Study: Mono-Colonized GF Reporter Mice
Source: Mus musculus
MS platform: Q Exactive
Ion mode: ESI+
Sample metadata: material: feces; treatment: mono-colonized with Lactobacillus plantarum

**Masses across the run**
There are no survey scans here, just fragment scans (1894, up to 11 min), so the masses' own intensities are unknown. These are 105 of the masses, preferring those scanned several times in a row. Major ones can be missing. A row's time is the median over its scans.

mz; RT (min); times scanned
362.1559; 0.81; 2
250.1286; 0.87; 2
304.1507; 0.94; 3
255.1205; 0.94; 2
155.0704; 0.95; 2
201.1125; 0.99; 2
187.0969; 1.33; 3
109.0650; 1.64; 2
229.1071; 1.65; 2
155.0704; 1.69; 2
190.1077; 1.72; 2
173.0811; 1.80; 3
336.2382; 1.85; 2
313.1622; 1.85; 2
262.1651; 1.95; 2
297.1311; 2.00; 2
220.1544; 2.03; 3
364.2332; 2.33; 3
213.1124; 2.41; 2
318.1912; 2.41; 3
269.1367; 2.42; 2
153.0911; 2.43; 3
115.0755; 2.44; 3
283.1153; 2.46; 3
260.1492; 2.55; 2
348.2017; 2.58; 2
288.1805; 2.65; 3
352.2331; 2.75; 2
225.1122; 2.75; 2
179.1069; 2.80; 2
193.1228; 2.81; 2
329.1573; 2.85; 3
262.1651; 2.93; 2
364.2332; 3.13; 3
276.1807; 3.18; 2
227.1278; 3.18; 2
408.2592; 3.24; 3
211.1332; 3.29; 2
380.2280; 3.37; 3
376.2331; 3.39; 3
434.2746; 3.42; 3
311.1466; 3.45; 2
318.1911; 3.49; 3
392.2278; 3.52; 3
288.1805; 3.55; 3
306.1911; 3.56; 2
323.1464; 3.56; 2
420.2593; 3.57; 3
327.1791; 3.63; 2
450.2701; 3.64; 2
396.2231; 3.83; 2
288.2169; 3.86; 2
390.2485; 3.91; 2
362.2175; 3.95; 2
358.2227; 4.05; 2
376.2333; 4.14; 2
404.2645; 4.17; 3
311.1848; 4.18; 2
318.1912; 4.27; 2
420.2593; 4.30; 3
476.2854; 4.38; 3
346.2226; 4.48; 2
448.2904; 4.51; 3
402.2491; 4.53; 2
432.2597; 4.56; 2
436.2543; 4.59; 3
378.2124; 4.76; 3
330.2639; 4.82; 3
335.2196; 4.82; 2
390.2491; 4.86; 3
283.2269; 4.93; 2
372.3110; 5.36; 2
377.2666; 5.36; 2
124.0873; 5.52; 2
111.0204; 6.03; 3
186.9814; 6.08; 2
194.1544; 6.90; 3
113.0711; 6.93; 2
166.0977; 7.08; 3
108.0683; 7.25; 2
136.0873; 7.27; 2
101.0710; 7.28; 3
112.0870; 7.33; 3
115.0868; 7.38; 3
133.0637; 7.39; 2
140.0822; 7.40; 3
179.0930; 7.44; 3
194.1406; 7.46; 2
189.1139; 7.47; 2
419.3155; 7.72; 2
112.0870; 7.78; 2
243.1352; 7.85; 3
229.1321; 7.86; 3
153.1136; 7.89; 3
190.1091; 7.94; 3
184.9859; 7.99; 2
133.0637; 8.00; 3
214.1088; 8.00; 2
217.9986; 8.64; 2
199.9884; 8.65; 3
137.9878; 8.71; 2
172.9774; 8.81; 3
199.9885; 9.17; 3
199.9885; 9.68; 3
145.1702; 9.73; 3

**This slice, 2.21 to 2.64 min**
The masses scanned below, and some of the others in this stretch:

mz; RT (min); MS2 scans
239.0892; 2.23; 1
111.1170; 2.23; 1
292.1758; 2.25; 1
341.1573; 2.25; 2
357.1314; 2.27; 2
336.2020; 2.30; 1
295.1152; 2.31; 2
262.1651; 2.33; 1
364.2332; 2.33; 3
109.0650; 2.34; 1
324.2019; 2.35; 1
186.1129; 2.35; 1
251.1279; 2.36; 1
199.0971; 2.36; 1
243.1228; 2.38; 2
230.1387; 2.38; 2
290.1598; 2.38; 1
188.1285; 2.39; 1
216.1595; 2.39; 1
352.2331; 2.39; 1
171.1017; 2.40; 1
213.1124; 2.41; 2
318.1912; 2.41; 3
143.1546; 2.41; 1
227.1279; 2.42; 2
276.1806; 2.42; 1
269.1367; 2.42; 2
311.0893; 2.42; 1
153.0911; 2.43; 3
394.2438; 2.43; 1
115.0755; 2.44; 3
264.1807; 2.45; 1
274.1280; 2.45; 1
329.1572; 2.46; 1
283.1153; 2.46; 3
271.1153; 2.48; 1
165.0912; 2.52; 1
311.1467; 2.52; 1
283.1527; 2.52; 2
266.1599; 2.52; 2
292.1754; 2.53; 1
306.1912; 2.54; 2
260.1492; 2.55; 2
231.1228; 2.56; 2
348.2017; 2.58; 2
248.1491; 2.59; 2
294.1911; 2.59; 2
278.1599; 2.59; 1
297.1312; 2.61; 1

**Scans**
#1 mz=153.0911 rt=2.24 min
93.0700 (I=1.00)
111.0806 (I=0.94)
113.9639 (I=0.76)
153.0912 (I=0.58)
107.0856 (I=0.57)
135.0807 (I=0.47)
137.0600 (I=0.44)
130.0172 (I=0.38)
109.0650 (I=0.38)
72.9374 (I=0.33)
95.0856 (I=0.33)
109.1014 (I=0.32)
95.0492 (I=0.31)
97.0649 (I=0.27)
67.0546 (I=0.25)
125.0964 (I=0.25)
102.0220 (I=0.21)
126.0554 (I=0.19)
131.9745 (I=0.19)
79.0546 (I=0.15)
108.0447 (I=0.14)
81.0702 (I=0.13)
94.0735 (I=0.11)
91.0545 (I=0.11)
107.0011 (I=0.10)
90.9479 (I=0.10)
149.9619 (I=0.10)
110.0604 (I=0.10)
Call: Composition C9H13O2+; not identified further. Confidence 0.99.
Peaks:
- 67.0546: C5H7+ loss of C4H6O2
- 79.0546: C6H7+ loss of C3H6O2
- 81.0702: C6H9+ loss of C3H4O2
- 91.0545: C7H7+ loss of C2H6O2
- 93.0700: C7H9+ loss of C2H4O2
- 95.0492: C6H7O+ loss of C3H6O
- 95.0856: C7H11+ loss of C2H2O2
- 97.0649: C6H9O+ loss of C3H4O
- 107.0856: C8H11+ loss of CH2O2
- 109.0650: C7H9O+ loss of C2H4O
- 109.1014: C8H13+ loss of CO2
- 111.0806: C7H11O+ loss of C2H2O
- 125.0964: C8H13O+ loss of CO
- 135.0807: C9H11O+ loss of H2O
- 137.0600: C8H9O2+ loss of CH4
- 153.0912: C9H13O2+ precursor

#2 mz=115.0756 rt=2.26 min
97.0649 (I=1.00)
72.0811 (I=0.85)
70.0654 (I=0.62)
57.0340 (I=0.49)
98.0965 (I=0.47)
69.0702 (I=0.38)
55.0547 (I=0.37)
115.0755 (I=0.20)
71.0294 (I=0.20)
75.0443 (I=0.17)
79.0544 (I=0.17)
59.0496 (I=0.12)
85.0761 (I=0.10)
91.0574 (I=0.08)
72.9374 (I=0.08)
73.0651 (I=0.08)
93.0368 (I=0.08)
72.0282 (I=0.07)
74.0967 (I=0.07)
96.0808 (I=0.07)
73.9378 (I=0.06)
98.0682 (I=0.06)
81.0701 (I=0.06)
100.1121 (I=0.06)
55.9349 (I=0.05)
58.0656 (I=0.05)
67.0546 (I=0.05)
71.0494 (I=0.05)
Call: Neutral losses: H2O to 97.0649, 2 H2O to 79.0544, CH2O2 to 69.0702, C2H4O2 to 55.0547. By mass alone: 97.0649 C6H9O+, 85.0761 C4H9N2+, 81.0701 C6H9+, 75.0443 C3H7O2+, 73.0651 C4H9O+, 70.0654 C4H8N+, 69.0702 C5H9+, 67.0546 C5H7+, 59.0496 C3H7O+, 58.0656 C3H8N+, 57.0340 C3H5O+, 55.0547 C4H7+. Possible markers: 70.0654 (proline immonium).

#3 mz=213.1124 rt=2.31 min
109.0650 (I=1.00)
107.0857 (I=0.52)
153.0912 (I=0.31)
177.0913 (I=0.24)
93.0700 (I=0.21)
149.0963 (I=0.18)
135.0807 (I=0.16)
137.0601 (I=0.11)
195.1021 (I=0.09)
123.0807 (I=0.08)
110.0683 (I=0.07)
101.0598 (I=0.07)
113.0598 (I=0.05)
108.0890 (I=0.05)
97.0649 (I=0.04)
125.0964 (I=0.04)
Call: Composition C11H17O4+; not identified further. Confidence 1.00.
Peaks:
- 93.0700: C7H9+
- 97.0649: C6H9O+
- 101.0598: C5H9O2+
- 107.0857: C8H11+
- 109.0650: C7H9O+
- 113.0598: C6H9O2+
- 125.0964: C8H13O+ loss of C3H4O3
- 135.0807: C9H11O+ loss of C2H6O3
- 137.0601: C8H9O2+ loss of C3H8O2
- 149.0963: C10H13O+ loss of CH2O2 + H2O
- 153.0912: C9H13O2+ loss of C2H4O2
- 177.0913: C11H13O2+ loss of 2 H2O
- 195.1021: C11H15O3+ loss of H2O

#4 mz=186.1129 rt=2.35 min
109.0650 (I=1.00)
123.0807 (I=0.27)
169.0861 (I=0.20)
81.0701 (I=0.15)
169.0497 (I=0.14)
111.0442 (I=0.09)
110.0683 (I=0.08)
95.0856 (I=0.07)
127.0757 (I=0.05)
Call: Likely formula C9H12O3 ([M+NH4]+, ion C9H16NO3+). Confidence 0.96.
Structure candidates for C9H12O3 [M+NH4]+, most likely first:
- 0.08 3-methyl-2-(3-oxobutyl)-2H-furan-5-one, CC(=O)CCC1OC(=O)C=C1C
- 0.03 3,5-dimethyl-5-(2-oxopropyl)furan-2-one, CC(=O)CC1(C)C=C(C)C(=O)O1
- 0.89 none of these
Peaks:
- 81.0701: C6H9+
- 95.0856: C7H11+ loss of C2H5NO3
- 109.0650: C7H9O+ loss of C2H7NO2
- 111.0442: C6H7O2+ loss of C3H9NO
- 127.0757: C7H11O2+ loss of C2H5NO
- 169.0861: C9H13O3+ loss of NH3

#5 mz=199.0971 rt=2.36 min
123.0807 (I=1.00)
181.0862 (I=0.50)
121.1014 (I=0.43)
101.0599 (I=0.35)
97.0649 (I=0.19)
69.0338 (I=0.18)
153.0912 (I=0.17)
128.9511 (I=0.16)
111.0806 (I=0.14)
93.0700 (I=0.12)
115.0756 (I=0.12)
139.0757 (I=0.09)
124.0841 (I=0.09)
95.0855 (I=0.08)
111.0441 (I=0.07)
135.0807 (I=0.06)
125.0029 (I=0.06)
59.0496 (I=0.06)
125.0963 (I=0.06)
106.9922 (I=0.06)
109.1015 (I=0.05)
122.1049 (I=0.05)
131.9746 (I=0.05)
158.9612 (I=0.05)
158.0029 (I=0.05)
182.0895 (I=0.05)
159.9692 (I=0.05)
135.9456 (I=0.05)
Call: Likely formula C10H14O4 ([M+H]+, ion C10H15O4+). Confidence 0.95.
Peaks:
- 59.0496: C3H7O+
- 69.0338: C4H5O+
- 93.0700: C7H9+
- 95.0855: C7H11+
- 97.0649: C6H9O+
- 101.0599: C5H9O2+ loss of C5H6O2
- 109.1015: C8H13+ loss of C2H2O4
- 111.0441: C6H7O2+ loss of C4H8O2
- 111.0806: C7H11O+ loss of C3H4O3
- 115.0756: C6H11O2+ loss of C4H4O2
- 125.0963: C8H13O+ loss of C2H2O3
- 135.0807: C9H11O+ loss of CH2O2 + H2O
- 139.0757: C8H11O2+ loss of C2H4O2
- 153.0912: C9H13O2+ loss of CH2O2
- 181.0862: C10H13O3+ loss of H2O

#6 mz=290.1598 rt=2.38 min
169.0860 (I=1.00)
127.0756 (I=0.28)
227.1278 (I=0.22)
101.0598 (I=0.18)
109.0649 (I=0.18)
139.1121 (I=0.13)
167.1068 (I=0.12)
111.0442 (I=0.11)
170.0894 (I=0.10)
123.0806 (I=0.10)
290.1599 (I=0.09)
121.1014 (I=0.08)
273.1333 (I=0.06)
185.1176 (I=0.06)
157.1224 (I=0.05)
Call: Composition C13H24NO6+; not identified further. Confidence 0.99.
Peaks:
- 101.0598: C5H9O2+
- 109.0649: C7H9O+
- 111.0442: C6H7O2+
- 127.0756: C7H11O2+
- 139.1121: C9H15O+
- 157.1224: C9H17O2+
- 167.1068: C10H15O2+
- 169.0860: C9H13O3+
- 185.1176: C10H17O3+
- 227.1278: C12H19O4+ loss of CH5NO2
- 273.1333: C13H21O6+ loss of NH3
- 290.1599: C13H24NO6+ precursor

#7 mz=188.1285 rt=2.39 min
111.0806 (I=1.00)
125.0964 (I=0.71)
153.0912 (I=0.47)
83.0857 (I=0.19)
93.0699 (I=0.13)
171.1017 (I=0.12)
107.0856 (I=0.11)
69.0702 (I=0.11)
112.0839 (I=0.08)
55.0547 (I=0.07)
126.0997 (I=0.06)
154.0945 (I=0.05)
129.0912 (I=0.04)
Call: Composition C9H18NO3+; not identified further. Confidence 1.00. Class: Lactones.
Peaks:
- 55.0547: C4H7+
- 69.0702: C5H9+
- 83.0857: C6H11+
- 93.0699: C7H9+
- 107.0856: C8H11+
- 111.0806: C7H11O+ loss of C2H7NO2
- 125.0964: C8H13O+ loss of CH5NO2
- 129.0912: C7H13O2+ loss of C2H5NO
- 153.0912: C9H13O2+ loss of H2O + NH3
- 171.1017: C9H15O3+ loss of NH3

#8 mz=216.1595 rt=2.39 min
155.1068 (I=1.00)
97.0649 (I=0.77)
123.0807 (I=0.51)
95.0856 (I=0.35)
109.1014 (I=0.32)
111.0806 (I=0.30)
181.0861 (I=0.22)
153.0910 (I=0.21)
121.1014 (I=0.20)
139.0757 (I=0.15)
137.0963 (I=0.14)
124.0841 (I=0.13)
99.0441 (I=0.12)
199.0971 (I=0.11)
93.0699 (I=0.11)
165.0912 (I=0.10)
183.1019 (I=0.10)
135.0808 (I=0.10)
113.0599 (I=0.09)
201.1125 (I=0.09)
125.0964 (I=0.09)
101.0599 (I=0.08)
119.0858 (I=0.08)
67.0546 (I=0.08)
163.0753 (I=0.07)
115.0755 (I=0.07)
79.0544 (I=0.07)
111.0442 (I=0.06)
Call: Likely formula C11H18O3 ([M+NH4]+, ion C11H22NO3+). Confidence 0.86.
Peaks:
- 67.0546: C5H7+
- 79.0544: C6H7+
- 93.0699: C7H9+
- 95.0856: C7H11+
- 97.0649: C6H9O+
- 99.0441: C5H7O2+
- 101.0599: C5H9O2+
- 109.1014: C8H13+
- 111.0442: C6H7O2+
- 111.0806: C7H11O+
- 113.0599: C6H9O2+
- 115.0755: C6H11O2+
- 119.0858: C9H11+
- 125.0964: C8H13O+ loss of C3H9NO2
- 135.0808: C9H11O+
- 137.0963: C9H13O+
- 139.0757: C8H11O2+
- 153.0910: C9H13O2+
- 155.1068: C9H15O2+ loss of C2H7NO

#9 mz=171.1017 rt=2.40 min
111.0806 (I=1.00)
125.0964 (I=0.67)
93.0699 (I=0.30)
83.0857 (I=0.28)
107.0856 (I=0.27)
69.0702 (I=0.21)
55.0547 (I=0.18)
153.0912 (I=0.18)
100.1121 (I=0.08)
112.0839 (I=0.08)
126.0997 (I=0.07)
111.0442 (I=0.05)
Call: Likely formula C9H14O3 ([M+H]+, ion C9H15O3+). Confidence 0.95.
Peaks:
- 55.0547: C4H7+
- 69.0702: C5H9+
- 83.0857: C6H11+ loss of C3H4O3
- 93.0699: C7H9+ loss of C2H6O3
- 107.0856: C8H11+ loss of CH2O2 + H2O
- 111.0442: C6H7O2+ loss of C3H8O
- 111.0806: C7H11O+ loss of C2H4O2
- 125.0964: C8H13O+ loss of CH2O2
- 153.0912: C9H13O2+ loss of H2O

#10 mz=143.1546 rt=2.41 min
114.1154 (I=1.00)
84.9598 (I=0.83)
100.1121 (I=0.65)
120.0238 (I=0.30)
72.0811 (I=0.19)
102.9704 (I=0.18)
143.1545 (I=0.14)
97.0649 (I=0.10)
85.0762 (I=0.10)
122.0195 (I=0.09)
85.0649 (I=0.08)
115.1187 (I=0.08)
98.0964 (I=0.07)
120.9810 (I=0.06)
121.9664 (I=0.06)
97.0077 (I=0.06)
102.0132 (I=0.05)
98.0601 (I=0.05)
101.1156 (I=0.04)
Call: Likely formula C8H18N2 ([M+H]+, ion C8H19N2+). Confidence 0.73.
Peaks:
- 72.0811: C4H10N+ loss of C4H9N
- 85.0762: C4H9N2+ loss of C4H10
- 98.0964: C6H12N+ loss of C2H7N
- 100.1121: C6H14N+ loss of C2H5N
- 143.1545: C8H19N2+ precursor

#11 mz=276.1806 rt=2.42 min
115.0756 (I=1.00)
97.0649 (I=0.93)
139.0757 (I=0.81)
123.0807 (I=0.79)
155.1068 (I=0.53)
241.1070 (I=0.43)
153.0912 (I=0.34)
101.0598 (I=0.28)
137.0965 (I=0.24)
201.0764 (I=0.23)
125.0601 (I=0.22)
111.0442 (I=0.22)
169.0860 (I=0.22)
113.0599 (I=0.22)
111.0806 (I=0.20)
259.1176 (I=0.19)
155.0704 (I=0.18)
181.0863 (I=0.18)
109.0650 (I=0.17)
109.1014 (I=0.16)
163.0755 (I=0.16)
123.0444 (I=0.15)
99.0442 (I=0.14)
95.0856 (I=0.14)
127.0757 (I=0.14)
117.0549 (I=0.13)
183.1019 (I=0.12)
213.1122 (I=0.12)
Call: Likely formula C13H22O5 ([M+NH4]+, ion C13H26NO5+). Confidence 0.87.
Peaks:
- 95.0856: C7H11+
- 97.0649: C6H9O+
- 99.0442: C5H7O2+
- 101.0598: C5H9O2+
- 109.0650: C7H9O+
- 109.1014: C8H13+
- 111.0442: C6H7O2+
- 111.0806: C7H11O+
- 113.0599: C6H9O2+
- 115.0756: C6H11O2+
- 117.0549: C5H9O3+
- 123.0444: C7H7O2+
- 125.0601: C7H9O2+
- 127.0757: C7H11O2+
- 137.0965: C9H13O+
- 139.0757: C8H11O2+
- 155.1068: C9H15O2+
- 163.0755: C10H11O2+
- 181.0863: C10H13O3+
- 183.1019: C10H15O3+
- 213.1122: C11H17O4+

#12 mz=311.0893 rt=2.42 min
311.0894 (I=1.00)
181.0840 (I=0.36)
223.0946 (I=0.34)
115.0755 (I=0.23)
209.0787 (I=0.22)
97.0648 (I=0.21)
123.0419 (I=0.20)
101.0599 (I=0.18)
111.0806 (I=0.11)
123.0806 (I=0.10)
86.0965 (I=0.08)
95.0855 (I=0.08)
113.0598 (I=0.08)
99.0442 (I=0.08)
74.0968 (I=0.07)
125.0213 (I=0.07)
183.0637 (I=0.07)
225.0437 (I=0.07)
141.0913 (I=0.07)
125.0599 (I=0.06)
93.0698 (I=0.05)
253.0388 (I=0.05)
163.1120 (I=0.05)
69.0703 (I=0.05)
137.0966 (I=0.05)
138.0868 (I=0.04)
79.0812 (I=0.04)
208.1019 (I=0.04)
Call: By mass alone: 141.0913 C8H13O2+, 137.0966 C9H13O+, 125.0599 C7H9O2+, 115.0755 C6H11O2+, 113.0598 C6H9O2+, 111.0806 C7H11O+, 101.0599 C5H9O2+, 99.0442 C5H7O2+, 97.0648 C6H9O+, 95.0855 C7H11+, 93.0698 C7H9+, 86.0965 C5H12N+, 74.0968 C4H12N+, 69.0703 C5H9+. Possible markers: 86.0965 (leucine or isoleucine immonium).

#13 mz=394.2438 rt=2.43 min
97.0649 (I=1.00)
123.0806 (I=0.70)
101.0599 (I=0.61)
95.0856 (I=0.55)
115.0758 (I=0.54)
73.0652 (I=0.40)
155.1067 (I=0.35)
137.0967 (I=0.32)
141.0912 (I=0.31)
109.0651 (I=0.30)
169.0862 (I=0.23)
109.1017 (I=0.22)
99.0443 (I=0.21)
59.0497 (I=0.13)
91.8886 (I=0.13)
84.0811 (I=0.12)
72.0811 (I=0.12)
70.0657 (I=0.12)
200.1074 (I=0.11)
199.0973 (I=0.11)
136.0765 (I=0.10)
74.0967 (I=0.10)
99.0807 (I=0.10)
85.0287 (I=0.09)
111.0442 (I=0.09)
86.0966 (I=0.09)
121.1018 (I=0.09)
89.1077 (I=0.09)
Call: Likely formula C18H32O8 ([M+NH4]+, ion C18H36NO8+). Confidence 0.95.
Peaks:
- 59.0497: C3H7O+
- 73.0652: C4H9O+
- 85.0287: C4H5O2+
- 95.0856: C7H11+
- 97.0649: C6H9O+
- 99.0443: C5H7O2+
- 99.0807: C6H11O+
- 101.0599: C5H9O2+
- 109.0651: C7H9O+
- 109.1017: C8H13+
- 111.0442: C6H7O2+
- 115.0758: C6H11O2+
- 137.0967: C9H13O+
- 141.0912: C8H13O2+
- 155.1067: C9H15O2+
- 169.0862: C9H13O3+
- 199.0973: C10H15O4+
- 200.1074: C13H14NO+

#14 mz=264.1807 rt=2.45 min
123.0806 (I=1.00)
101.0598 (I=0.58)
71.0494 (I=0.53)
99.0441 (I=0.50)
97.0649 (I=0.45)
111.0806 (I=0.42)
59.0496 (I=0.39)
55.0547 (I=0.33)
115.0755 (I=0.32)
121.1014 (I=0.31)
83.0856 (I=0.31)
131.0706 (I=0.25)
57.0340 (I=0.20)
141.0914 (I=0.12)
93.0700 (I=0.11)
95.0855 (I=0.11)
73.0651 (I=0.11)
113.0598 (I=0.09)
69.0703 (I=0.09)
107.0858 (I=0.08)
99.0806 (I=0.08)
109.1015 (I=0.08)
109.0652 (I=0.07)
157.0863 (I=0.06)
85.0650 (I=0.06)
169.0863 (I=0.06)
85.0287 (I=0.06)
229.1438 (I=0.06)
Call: Likely formula C12H22O5 ([M+NH4]+, ion C12H26NO5+). Confidence 0.98.
Peaks:
- 55.0547: C4H7+
- 57.0340: C3H5O+
- 59.0496: C3H7O+
- 69.0703: C5H9+
- 71.0494: C4H7O+
- 73.0651: C4H9O+
- 83.0856: C6H11+
- 85.0287: C4H5O2+
- 85.0650: C5H9O+
- 93.0700: C7H9+
- 95.0855: C7H11+
- 97.0649: C6H9O+
- 99.0441: C5H7O2+
- 99.0806: C6H11O+
- 101.0598: C5H9O2+
- 107.0858: C8H11+
- 109.0652: C7H9O+
- 109.1015: C8H13+
- 111.0806: C7H11O+
- 113.0598: C6H9O2+
- 115.0755: C6H11O2+
- 131.0706: C6H11O3+
- 141.0914: C8H13O2+
- 169.0863: C9H13O3+
- 229.1438: C12H21O4+ loss of H2O + NH3

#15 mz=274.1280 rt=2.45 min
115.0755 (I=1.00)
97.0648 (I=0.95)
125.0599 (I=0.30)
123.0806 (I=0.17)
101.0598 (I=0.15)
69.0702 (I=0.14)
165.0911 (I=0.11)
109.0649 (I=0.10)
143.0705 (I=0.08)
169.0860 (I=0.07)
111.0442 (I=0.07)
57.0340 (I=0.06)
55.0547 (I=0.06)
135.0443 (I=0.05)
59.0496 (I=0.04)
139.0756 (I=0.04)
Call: Likely formula C12H16O6 ([M+NH4]+, ion C12H20NO6+). This scan alone may not settle the call. Confidence 0.76.
Peaks:
- 55.0547: C4H7+
- 57.0340: C3H5O+
- 59.0496: C3H7O+
- 69.0702: C5H9+
- 97.0648: C6H9O+
- 101.0598: C5H9O2+
- 109.0649: C7H9O+
- 111.0442: C6H7O2+
- 115.0755: C6H11O2+
- 125.0599: C7H9O2+
- 135.0443: C8H7O2+
- 139.0756: C8H11O2+
- 143.0705: C7H11O3+
- 165.0911: C10H13O2+
- 169.0860: C9H13O3+

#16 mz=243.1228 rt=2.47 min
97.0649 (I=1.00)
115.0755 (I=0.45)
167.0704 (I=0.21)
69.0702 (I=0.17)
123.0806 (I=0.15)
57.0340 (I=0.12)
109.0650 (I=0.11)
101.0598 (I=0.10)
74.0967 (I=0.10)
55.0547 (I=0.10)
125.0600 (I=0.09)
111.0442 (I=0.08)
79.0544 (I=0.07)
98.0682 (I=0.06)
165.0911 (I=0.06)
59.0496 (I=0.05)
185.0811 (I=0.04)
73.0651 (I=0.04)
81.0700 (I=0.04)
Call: Likely formula C12H18O5 ([M+H]+, ion C12H19O5+). Confidence 0.80.
Peaks:
- 55.0547: C4H7+
- 57.0340: C3H5O+
- 59.0496: C3H7O+
- 69.0702: C5H9+
- 73.0651: C4H9O+
- 79.0544: C6H7+
- 81.0700: C6H9+
- 97.0649: C6H9O+
- 101.0598: C5H9O2+
- 109.0650: C7H9O+
- 111.0442: C6H7O2+
- 115.0755: C6H11O2+
- 125.0600: C7H9O2+
- 165.0911: C10H13O2+ loss of C2H6O3
- 167.0704: C9H11O3+ loss of C3H8O2
- 185.0811: C9H13O4+ loss of C3H6O

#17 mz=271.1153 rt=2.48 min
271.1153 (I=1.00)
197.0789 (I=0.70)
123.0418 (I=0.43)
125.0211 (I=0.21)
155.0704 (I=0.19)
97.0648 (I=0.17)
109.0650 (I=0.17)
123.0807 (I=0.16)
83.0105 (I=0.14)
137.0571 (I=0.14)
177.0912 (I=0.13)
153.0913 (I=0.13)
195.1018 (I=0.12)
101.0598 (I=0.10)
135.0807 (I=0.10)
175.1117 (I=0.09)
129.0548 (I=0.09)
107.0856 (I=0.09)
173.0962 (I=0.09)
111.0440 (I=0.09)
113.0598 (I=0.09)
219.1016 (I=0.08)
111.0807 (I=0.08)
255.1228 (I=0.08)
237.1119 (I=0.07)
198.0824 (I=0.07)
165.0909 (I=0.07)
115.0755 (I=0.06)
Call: Likely formula C11H20O6 ([M+Na]+, ion C11H20NaO6+). Confidence 0.83.
Peaks:
- 83.0105: C2H4NaO2+
- 97.0648: C6H9O+
- 101.0598: C5H9O2+
- 107.0856: C8H11+
- 109.0650: C7H9O+
- 111.0440: C6H7O2+
- 111.0807: C7H11O+
- 113.0598: C6H9O2+
- 115.0755: C6H11O2+
- 123.0418: C5H8NaO2+
- 125.0211: C4H6NaO3+
- 129.0548: C6H9O3+
- 135.0807: C9H11O+
- 137.0571: C6H10NaO2+
- 153.0913: C9H13O2+
- 155.0704: C8H11O3+
- 165.0909: C10H13O2+
- 177.0912: C11H13O2+
- 195.1018: C11H15O3+
- 197.0789: C8H14NaO4+ loss of C3H6O2
- 271.1153: C11H20NaO6+ precursor

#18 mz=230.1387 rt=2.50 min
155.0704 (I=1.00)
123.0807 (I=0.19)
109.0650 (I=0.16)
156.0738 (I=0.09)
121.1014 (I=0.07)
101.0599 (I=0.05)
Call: Likely formula C11H16O4 ([M+NH4]+, ion C11H20NO4+). Confidence 0.98.
Peaks:
- 101.0599: C5H9O2+
- 109.0650: C7H9O+
- 155.0704: C8H11O3+ loss of C3H9NO

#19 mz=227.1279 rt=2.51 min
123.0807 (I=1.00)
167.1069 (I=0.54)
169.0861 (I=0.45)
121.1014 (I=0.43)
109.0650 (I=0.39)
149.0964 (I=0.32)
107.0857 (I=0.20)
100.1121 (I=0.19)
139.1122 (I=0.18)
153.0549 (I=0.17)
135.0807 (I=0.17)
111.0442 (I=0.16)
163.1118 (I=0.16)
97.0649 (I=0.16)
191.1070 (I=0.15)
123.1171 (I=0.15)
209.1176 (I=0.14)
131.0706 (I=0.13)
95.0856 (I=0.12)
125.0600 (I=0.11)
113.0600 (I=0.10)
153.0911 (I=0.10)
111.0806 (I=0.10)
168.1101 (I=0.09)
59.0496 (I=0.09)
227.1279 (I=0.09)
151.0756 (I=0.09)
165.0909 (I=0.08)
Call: Composition C12H19O4+; not identified further. Confidence 1.00.
Peaks:
- 59.0496: C3H7O+
- 95.0856: C7H11+
- 97.0649: C6H9O+
- 107.0857: C8H11+
- 109.0650: C7H9O+
- 111.0442: C6H7O2+
- 111.0806: C7H11O+
- 113.0600: C6H9O2+
- 123.1171: C9H15+
- 125.0600: C7H9O2+
- 131.0706: C6H11O3+ loss of C6H8O
- 135.0807: C9H11O+ loss of C3H8O3
- 139.1122: C9H15O+ loss of C3H4O3
- 149.0964: C10H13O+ loss of C2H6O3
- 151.0756: C9H11O2+ loss of C3H8O2
- 153.0549: C8H9O3+ loss of C4H10O
- 153.0911: C9H13O2+ loss of C3H6O2
- 163.1118: C11H15O+ loss of CH2O2 + H2O
- 165.0909: C10H13O2+ loss of C2H6O2
- 167.1069: C10H15O2+ loss of C2H4O2
- 169.0861: C9H13O3+ loss of C3H6O
- 191.1070: C12H15O2+ loss of 2 H2O
- 209.1176: C12H17O3+ loss of H2O
- 227.1279: C12H19O4+ precursor

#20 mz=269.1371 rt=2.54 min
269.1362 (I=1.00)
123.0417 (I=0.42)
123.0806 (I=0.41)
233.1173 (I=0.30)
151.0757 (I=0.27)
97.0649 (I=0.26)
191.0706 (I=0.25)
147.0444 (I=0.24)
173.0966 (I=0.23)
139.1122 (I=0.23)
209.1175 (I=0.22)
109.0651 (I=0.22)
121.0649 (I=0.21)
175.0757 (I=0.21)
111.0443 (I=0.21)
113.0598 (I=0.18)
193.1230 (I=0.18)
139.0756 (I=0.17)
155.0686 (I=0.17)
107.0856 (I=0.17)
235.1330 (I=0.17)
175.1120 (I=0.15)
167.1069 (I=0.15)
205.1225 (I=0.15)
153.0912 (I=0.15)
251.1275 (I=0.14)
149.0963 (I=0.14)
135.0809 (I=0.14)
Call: Elutes with scan 14, and the two masses fit one molecule, C12H22O5, as [M+NH4]+ there and [M+Na]+ here. From this scan alone: Neutral losses: H2O to 251.1275. By mass alone: 149.0963 C10H13O+, 139.1122 C9H15O+, 135.0809 C9H11O+, 121.0649 C8H9O+, 113.0598 C6H9O2+, 111.0443 C6H7O2+, 109.0651 C7H9O+, 107.0856 C8H11+, 97.0649 C6H9O+.

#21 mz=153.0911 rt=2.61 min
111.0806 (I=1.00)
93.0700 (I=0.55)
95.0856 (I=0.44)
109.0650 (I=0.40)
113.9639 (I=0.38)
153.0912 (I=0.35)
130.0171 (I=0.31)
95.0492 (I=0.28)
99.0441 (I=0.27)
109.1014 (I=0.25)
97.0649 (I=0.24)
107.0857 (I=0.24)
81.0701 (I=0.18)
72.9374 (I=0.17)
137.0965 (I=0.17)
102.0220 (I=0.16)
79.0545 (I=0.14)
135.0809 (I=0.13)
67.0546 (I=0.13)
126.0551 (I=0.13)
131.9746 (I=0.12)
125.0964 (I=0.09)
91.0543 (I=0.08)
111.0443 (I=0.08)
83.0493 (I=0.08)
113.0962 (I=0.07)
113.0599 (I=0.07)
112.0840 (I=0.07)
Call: This mass peaks at the same time as that of scan 9, and together they fit one molecule, C9H14O3, as [M+H]+ there and [M+H-H2O]+ here. The ion is then C9H13O2+.
Peaks:
- 67.0546: C5H7+ loss of C4H6O2
- 79.0545: C6H7+ loss of C3H6O2
- 81.0701: C6H9+ loss of C3H4O2
- 83.0493: C5H7O+ loss of C4H6O
- 91.0543: C7H7+ loss of C2H6O2
- 93.0700: C7H9+ loss of C2H4O2
- 95.0492: C6H7O+ loss of C3H6O
- 95.0856: C7H11+ loss of C2H2O2
- 97.0649: C6H9O+ loss of C3H4O
- 99.0441: C5H7O2+ loss of C4H6
- 107.0857: C8H11+ loss of CH2O2
- 109.0650: C7H9O+ loss of C2H4O
- 109.1014: C8H13+ loss of CO2
- 111.0443: C6H7O2+ loss of C3H6
- 111.0806: C7H11O+ loss of C2H2O
- 113.0599: C6H9O2+ loss of C3H4
- 125.0964: C8H13O+ loss of CO
- 135.0809: C9H11O+ loss of H2O
- 153.0912: C9H13O2+ precursor

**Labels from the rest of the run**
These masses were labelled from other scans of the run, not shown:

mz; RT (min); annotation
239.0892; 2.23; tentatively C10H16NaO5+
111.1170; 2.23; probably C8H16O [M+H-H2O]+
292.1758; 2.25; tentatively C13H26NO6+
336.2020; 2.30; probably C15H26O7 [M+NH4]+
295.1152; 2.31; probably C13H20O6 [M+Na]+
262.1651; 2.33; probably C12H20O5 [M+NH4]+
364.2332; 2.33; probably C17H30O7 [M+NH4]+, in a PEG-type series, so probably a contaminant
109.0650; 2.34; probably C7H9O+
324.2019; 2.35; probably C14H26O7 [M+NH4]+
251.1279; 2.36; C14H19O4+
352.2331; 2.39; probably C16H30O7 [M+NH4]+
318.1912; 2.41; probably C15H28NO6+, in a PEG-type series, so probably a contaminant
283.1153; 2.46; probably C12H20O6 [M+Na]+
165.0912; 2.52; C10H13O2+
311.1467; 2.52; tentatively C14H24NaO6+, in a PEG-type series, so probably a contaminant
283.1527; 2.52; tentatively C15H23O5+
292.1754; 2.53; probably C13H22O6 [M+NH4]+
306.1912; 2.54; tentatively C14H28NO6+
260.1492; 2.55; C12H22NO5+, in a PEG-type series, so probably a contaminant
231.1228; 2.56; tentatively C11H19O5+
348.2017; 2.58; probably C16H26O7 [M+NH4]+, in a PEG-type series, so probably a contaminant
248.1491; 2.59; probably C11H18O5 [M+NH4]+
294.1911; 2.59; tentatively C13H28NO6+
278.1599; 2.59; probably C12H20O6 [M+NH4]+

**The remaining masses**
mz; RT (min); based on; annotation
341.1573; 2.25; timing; probably [M+Na]+ of the molecule that gives 336.2020 (C15H26O7)
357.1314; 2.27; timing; probably [M+K]+ of the molecule that gives 336.2020 (C15H26O7)
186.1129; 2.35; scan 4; probably C9H12O3 [M+NH4]+, in a PEG-type series, so probably a contaminant
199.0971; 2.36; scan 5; probably C10H14O4 [M+H]+
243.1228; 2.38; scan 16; probably C12H18O5 [M+H]+
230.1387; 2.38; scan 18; probably C11H16O4 [M+NH4]+, in a PEG-type series, so probably a contaminant
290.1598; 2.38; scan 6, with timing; probably [M+NH4]+ of the molecule that gives 295.1152 (C13H20O6)
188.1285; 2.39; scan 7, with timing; probably [M+NH4]+ of the molecule that gives 171.1017 (C9H14O3)
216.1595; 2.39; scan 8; probably C11H18O3 [M+NH4]+
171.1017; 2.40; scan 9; probably C9H14O3 [M+H]+
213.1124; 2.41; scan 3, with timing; probably [M+H]+ of the molecule that gives 230.1387 (C11H16O4), in a PEG-type series, so probably a contaminant
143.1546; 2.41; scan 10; probably C8H18N2 [M+H]+
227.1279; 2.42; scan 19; C12H19O4+
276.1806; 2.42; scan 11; probably C13H22O5 [M+NH4]+, in a PEG-type series, so probably a contaminant
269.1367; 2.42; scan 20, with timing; probably [M+Na]+ of the molecule that gives 264.1807 (C12H22O5)
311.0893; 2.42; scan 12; unlabelled
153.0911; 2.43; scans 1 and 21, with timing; probably [M+H-H2O]+ of the molecule that gives 171.1017 (C9H14O3)
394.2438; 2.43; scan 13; probably C18H32O8 [M+NH4]+
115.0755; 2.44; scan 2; unlabelled
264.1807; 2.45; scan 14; probably C12H22O5 [M+NH4]+
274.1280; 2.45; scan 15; probably C12H16O6 [M+NH4]+
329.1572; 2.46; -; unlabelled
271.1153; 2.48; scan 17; probably C11H20O6 [M+Na]+
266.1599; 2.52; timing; probably [M+NH4]+ of the molecule that gives 271.1153 (C11H20O6)
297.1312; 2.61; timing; probably [M+Na]+ of the molecule that gives 292.1754 (C13H22O6)

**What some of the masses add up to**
- At 2.30 min, 3 masses probably come from one molecule, C15H26O7: 336.2020 [M+NH4]+, 341.1573 [M+Na]+ and 357.1314 [M+K]+.
- At 2.31 min, 2 masses probably come from one molecule, C13H20O6: 295.1152 [M+Na]+ and 290.1598 [M+NH4]+.
- At 2.38 min, 2 masses probably come from one molecule, C11H16O4, in a PEG-type series, so probably a contaminant: 230.1387 [M+NH4]+ and 213.1124 [M+H]+.
- At 2.40 min, 3 masses probably come from one molecule, C9H14O3: 171.1017 [M+H]+, 188.1285 [M+NH4]+ and 153.0911 [M+H-H2O]+.
- At 2.45 min, 2 masses probably come from one molecule, C12H22O5: 264.1807 [M+NH4]+ and 269.1367 [M+Na]+.
- At 2.48 min, 2 masses probably come from one molecule, C11H20O6: 271.1153 [M+Na]+ and 266.1599 [M+NH4]+.
- At 2.53 min, 2 masses probably come from one molecule, C13H22O6: 292.1754 [M+NH4]+ and 297.1312 [M+Na]+.